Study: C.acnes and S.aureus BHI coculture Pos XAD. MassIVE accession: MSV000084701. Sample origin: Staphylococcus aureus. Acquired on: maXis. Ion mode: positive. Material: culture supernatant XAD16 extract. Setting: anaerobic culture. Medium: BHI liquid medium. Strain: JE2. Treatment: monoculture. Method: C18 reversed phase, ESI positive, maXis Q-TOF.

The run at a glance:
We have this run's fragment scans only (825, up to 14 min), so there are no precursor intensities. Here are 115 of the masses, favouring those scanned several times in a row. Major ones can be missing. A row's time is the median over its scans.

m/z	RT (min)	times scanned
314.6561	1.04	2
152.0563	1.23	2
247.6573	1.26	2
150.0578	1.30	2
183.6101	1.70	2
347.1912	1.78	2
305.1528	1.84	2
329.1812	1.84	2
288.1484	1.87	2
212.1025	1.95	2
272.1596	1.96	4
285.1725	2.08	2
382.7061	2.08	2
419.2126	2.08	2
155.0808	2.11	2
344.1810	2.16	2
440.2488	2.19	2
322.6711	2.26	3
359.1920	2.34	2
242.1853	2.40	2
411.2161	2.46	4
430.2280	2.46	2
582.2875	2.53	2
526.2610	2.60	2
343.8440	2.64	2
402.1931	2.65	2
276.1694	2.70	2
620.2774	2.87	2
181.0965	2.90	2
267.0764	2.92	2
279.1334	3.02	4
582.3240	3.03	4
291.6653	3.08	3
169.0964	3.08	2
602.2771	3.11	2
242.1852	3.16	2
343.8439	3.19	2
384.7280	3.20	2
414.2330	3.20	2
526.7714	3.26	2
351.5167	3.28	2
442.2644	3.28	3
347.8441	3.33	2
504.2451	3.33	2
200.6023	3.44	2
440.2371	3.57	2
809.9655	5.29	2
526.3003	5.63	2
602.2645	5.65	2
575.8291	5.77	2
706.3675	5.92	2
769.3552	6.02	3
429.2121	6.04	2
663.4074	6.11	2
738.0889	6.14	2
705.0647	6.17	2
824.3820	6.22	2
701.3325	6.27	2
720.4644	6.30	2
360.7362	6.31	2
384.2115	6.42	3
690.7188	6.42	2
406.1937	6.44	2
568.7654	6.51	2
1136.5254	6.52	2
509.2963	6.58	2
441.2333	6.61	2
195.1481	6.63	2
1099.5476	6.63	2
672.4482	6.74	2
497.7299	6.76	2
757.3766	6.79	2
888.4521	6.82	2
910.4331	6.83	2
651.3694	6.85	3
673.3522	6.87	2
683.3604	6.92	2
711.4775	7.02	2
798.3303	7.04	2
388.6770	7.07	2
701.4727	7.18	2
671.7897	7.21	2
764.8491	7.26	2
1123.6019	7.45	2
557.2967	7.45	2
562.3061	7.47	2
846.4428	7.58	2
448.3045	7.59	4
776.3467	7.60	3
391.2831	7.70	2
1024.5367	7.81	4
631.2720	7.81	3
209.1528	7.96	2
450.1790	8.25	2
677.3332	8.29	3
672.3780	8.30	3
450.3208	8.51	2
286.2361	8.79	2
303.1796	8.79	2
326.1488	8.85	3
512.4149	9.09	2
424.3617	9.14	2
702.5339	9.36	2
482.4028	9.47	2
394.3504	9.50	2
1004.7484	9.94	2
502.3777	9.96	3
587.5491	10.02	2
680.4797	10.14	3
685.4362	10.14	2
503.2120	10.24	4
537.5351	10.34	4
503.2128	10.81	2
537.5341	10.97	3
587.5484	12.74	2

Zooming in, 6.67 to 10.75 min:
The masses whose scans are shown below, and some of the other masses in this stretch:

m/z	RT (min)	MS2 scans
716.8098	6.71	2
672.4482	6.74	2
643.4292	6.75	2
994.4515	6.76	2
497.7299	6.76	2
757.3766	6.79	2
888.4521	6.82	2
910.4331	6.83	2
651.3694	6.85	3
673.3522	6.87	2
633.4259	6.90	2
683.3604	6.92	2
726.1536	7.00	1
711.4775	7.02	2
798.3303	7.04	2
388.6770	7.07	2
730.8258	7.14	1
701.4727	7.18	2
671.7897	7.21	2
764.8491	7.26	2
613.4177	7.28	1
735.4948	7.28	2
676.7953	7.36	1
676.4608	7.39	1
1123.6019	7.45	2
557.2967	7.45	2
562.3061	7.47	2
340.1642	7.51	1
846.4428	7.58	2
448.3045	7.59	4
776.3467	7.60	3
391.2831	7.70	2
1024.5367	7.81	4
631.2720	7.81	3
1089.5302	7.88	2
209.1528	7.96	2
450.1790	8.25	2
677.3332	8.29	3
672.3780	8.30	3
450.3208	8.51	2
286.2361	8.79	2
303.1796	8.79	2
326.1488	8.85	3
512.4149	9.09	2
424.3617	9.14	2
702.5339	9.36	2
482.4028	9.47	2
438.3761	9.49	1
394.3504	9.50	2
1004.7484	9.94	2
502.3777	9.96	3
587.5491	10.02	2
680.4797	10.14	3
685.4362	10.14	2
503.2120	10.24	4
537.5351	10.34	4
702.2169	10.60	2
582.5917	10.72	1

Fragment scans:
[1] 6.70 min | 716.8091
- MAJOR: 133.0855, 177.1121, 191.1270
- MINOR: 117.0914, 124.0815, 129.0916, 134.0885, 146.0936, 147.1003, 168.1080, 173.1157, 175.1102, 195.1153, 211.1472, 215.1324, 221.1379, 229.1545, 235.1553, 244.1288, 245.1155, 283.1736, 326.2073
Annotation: Fragments with one fitting formula: 117.0914 C6H13O2+.

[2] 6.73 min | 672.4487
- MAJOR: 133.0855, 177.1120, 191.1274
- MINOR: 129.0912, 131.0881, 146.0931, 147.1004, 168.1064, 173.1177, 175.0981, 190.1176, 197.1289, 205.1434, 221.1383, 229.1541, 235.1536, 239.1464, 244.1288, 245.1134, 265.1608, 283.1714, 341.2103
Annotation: Fragments with one fitting formula: 129.0912 C7H13O2+.

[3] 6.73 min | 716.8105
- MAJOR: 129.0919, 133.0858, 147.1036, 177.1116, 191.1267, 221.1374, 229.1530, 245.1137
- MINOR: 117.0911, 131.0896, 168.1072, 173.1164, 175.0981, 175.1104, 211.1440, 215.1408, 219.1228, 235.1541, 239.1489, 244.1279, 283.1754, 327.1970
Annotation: Fragments with one fitting formula: 133.0858 C6H13O3+, 117.0911 C6H13O2+.

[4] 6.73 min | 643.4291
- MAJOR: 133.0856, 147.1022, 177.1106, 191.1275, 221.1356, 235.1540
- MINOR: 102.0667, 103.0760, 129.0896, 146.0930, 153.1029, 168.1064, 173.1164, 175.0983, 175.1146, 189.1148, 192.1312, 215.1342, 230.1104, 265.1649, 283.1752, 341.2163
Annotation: Fragments with one fitting formula: 133.0856 C6H13O3+.

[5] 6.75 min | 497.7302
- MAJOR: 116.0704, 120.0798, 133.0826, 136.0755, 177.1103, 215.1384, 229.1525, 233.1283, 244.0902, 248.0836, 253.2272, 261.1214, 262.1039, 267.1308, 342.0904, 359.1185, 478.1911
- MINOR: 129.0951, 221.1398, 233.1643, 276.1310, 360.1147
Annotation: Fragments with one fitting formula: 136.0755 C8H10NO+, 120.0798 C8H10N+, 116.0704 C5H10NO2+.

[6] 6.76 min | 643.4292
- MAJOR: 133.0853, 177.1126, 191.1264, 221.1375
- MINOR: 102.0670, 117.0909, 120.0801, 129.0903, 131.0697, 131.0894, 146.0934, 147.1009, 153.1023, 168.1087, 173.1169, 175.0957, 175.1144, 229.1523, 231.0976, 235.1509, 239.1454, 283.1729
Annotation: Fragments with one fitting formula: 173.1169 C9H17O3+, 153.1023 C8H13N2O+, 120.0801 C8H10N+, 117.0909 C6H13O2+.

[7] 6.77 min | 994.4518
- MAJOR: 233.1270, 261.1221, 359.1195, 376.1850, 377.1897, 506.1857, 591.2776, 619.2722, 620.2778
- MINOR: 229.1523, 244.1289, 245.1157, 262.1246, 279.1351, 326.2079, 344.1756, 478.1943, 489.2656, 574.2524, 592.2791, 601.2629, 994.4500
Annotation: Ion formula probably C47H64N9O15+. Confidence 0.61.
Peak formulas, by exact mass:
  994.4500: C47H64N9O15+ (precursor)
  261.1221: C14H17N2O3+
  245.1157: C15H17O3+
  233.1270: C13H17N2O2+

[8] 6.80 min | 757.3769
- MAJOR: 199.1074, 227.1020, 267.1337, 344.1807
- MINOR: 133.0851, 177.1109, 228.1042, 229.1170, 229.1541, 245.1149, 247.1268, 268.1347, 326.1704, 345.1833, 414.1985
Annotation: Ion formula probably C37H53N6O11+. Confidence 0.78.
Peak formulas, by exact mass:
  344.1807: C15H26N3O6+
  326.1704: C15H24N3O5+
  247.1268: C10H19N2O5+
  229.1170: C10H17N2O4+
  199.1074: C9H15N2O3+

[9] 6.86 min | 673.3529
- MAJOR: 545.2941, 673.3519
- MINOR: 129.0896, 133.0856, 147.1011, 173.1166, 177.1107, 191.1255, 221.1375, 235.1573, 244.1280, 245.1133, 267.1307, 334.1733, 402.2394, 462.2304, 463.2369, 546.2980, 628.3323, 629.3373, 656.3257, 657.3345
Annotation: Ion C31H50N6NaO9+, likely [M+Na]+ of C31H50N6O9; structure open. Confidence 0.74.
Peak formulas, by exact mass:
  673.3519: C31H50N6NaO9+ (precursor)
  657.3345: C31H48N5NaO9+•
  656.3257: C31H47N5NaO9+ loss of NH3
  628.3323: C30H47N5NaO8+ loss of CH3NO
  244.1280: C10H18N3O4+
  173.1166: C9H17O3+
  147.1011: C7H15O3+
  129.0896: C7H13O2+

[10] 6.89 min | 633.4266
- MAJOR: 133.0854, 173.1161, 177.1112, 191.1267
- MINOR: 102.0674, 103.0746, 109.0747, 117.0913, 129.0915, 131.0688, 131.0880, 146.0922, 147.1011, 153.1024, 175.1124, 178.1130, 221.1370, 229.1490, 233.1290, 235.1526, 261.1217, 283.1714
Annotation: Fragments with one fitting formula: 153.1024 C8H13N2O+, 129.0915 C7H13O2+, 117.0913 C6H13O2+, 109.0747 C6H9N2+.

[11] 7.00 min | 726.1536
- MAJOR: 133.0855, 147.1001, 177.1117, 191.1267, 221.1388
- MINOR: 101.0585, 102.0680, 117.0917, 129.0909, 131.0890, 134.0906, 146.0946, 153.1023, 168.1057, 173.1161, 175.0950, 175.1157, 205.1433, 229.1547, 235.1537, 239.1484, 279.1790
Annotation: Fragments with one fitting formula: 153.1023 C8H13N2O+, 129.0909 C7H13O2+.

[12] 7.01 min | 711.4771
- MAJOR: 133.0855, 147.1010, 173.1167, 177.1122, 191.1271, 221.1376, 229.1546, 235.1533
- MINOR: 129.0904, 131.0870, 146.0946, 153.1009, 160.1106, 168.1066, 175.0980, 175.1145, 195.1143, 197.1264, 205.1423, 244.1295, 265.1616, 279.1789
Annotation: Fragments with one fitting formula: 160.1106 C11H14N+.

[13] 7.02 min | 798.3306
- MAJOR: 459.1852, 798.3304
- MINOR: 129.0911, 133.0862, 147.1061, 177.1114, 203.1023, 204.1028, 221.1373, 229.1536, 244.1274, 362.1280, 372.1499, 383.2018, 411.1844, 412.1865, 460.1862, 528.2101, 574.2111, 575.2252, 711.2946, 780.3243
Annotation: Fragments with one fitting formula: 133.0862 C6H13O3+, 129.0911 C7H13O2+.

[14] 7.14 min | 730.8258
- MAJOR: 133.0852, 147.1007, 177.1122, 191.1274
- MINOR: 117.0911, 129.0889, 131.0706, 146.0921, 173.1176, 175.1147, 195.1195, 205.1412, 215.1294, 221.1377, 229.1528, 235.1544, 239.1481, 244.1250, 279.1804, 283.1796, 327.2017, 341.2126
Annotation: Fragments with one fitting formula: 131.0706 C6H11O3+, 117.0911 C6H13O2+.

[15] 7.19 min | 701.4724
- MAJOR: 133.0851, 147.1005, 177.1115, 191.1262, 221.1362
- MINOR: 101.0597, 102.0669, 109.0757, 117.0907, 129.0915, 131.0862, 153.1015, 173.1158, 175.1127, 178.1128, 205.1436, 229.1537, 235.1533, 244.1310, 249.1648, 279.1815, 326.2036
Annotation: Fragments with one fitting formula: 109.0757 C6H9N2+, 101.0597 C5H9O2+.

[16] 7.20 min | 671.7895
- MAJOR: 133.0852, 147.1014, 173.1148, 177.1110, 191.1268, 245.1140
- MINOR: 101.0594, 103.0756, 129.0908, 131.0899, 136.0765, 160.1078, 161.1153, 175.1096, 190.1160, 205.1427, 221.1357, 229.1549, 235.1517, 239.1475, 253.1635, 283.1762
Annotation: Fragments with one fitting formula: 147.1014 C7H15O3+, 129.0908 C7H13O2+, 103.0756 C5H11O2+.

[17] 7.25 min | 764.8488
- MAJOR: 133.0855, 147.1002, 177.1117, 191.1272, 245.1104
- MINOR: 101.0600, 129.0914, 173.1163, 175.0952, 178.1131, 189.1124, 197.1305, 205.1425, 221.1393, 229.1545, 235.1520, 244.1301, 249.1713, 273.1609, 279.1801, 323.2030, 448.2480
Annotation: Fragments with one fitting formula: 129.0914 C7H13O2+, 101.0600 C5H9O2+.

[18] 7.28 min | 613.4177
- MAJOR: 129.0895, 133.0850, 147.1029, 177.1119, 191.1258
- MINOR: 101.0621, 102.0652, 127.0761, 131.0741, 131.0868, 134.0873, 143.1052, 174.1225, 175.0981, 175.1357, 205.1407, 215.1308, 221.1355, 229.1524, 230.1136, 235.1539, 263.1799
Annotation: Fragments with one fitting formula: 174.1225 C7H16N3O2+, 102.0652 C3H8N3O+.

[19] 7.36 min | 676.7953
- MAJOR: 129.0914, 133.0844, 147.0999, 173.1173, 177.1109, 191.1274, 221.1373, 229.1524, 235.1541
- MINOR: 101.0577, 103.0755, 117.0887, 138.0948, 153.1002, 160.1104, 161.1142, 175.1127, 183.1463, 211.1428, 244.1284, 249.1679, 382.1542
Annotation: Fragments with one fitting formula: 173.1173 C9H17O3+, 129.0914 C7H13O2+, 103.0755 C5H11O2+.

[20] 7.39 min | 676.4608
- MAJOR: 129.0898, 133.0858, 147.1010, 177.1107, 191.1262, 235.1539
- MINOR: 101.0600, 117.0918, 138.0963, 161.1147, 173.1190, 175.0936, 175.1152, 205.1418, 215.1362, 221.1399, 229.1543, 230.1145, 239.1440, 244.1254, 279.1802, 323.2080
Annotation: Fragments with one fitting formula: 133.0858 C6H13O3+, 101.0600 C5H9O2+.

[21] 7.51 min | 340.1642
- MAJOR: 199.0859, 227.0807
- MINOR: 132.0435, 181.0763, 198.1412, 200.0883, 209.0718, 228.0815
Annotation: Ion C19H22N3O3+, likely [M+H]+ of C19H21N3O3; structure open. Confidence 0.93.
Ranked candidates for C19H21N3O3 [M+H]+:
  CCC(C)C(NC(=O)c1cc2c([nH]c3ccccc32)c(C)n1)C(=O)O 0.34
  Cc1nc(C(=O)NC(CC(C)C)C(=O)O)cc2c1[nH]c1ccccc12 0.23
  none of these 0.43
Peak formulas, by exact mass:
  227.0807: C13H11N2O2+
  199.0859: C12H11N2O+
  181.0763: C12H9N2+
  132.0435: C8H6NO+

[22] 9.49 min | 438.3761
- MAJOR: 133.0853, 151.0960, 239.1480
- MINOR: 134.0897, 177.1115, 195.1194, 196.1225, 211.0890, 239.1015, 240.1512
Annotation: Ion C23H52NO6+, likely [M+NH4]+ of C23H48O6; structure open. Confidence 0.91. Class: Organooxygen compounds.
Ranked candidates for C23H48O6 [M+NH4]+:
  2-[2-[2-[2-(2-tridecoxyethoxy)ethoxy]ethoxy]ethoxy]ethanol, CCCCCCCCCCCCCOCCOCCOCCOCCOCCO 0.13
  CCCCCCCCCCCC(C)OCCOCCOCCOCCOCCO (in silico) 0.12
  none of these 0.75
Peak formulas, by exact mass:
  239.1480: C10H23O6+
  151.0960: C6H15O4+

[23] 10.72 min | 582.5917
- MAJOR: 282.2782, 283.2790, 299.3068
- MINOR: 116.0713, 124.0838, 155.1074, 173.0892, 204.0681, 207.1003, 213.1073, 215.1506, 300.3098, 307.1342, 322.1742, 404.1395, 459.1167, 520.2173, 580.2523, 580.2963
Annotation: Composition C36H76N3O2+; not identified further. This ion alone may not settle the call. Confidence 0.98.
Peak formulas, by exact mass:
  282.2782: C18H36NO+

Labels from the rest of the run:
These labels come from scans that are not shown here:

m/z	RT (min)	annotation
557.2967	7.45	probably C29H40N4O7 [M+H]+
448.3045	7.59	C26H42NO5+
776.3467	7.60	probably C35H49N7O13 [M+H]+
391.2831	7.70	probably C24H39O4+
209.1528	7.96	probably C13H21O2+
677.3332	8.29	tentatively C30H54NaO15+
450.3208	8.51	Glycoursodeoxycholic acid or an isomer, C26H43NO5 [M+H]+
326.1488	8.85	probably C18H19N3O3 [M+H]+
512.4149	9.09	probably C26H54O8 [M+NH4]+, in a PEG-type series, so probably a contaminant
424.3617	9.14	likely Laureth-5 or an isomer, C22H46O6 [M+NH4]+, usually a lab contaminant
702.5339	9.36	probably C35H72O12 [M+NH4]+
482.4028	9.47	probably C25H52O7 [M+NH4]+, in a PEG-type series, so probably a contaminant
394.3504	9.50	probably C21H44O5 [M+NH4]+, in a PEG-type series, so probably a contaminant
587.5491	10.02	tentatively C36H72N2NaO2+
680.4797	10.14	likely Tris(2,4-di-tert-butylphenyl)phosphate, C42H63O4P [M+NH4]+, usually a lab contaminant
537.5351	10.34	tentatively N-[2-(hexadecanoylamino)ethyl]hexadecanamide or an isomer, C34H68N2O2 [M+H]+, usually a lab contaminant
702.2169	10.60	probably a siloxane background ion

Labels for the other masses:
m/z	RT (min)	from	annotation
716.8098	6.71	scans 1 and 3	unknown
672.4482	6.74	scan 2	unknown
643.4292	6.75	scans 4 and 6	unknown
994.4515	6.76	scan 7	tentatively C47H64N9O15+
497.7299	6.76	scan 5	unknown
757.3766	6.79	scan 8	tentatively C37H53N6O11+
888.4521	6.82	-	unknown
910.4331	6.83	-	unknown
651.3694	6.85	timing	probably [M+H]+ of the molecule that gives 673.3522 (C31H50N6O9)
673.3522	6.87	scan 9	probably C31H50N6O9 [M+Na]+
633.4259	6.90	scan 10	unknown
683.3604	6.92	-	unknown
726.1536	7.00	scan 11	unknown
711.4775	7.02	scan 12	unknown
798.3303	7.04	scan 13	unknown
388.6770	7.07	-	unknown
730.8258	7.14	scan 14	unknown
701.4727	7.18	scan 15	unknown
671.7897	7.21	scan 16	unknown
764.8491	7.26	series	probably an ethoxylated polymer, one of a series with steps of C2H4O
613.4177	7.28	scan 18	unknown
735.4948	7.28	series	probably an ethoxylated polymer, one of a series with steps of C2H4O
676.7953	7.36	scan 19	unknown
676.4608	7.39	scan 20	unknown
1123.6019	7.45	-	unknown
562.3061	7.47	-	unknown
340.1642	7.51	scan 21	probably C19H21N3O3 [M+H]+
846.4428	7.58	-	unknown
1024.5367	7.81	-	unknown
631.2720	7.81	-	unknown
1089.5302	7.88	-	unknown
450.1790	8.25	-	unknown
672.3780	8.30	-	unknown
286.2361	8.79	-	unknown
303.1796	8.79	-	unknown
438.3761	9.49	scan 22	probably C23H48O6 [M+NH4]+, in a PEG-type series, so probably a contaminant
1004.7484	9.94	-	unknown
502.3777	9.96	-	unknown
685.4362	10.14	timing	probably [M+Na]+ of the molecule that gives 680.4797 (likely Tris(2,4-di-tert-butylphenyl)phosphate), usually a lab contaminant
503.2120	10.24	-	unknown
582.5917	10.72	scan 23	probably C36H76N3O2+

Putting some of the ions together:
- At 6.87 min, 2 masses probably come from one molecule, C31H50N6O9: 673.3522 [M+Na]+ and 651.3694 [M+H]+.
- At 10.14 min, 2 masses probably come from one molecule, likely Tris(2,4-di-tert-butylphenyl)phosphate (C42H63O4P), usually a lab contaminant: 680.4797 [M+NH4]+ and 685.4362 [M+Na]+.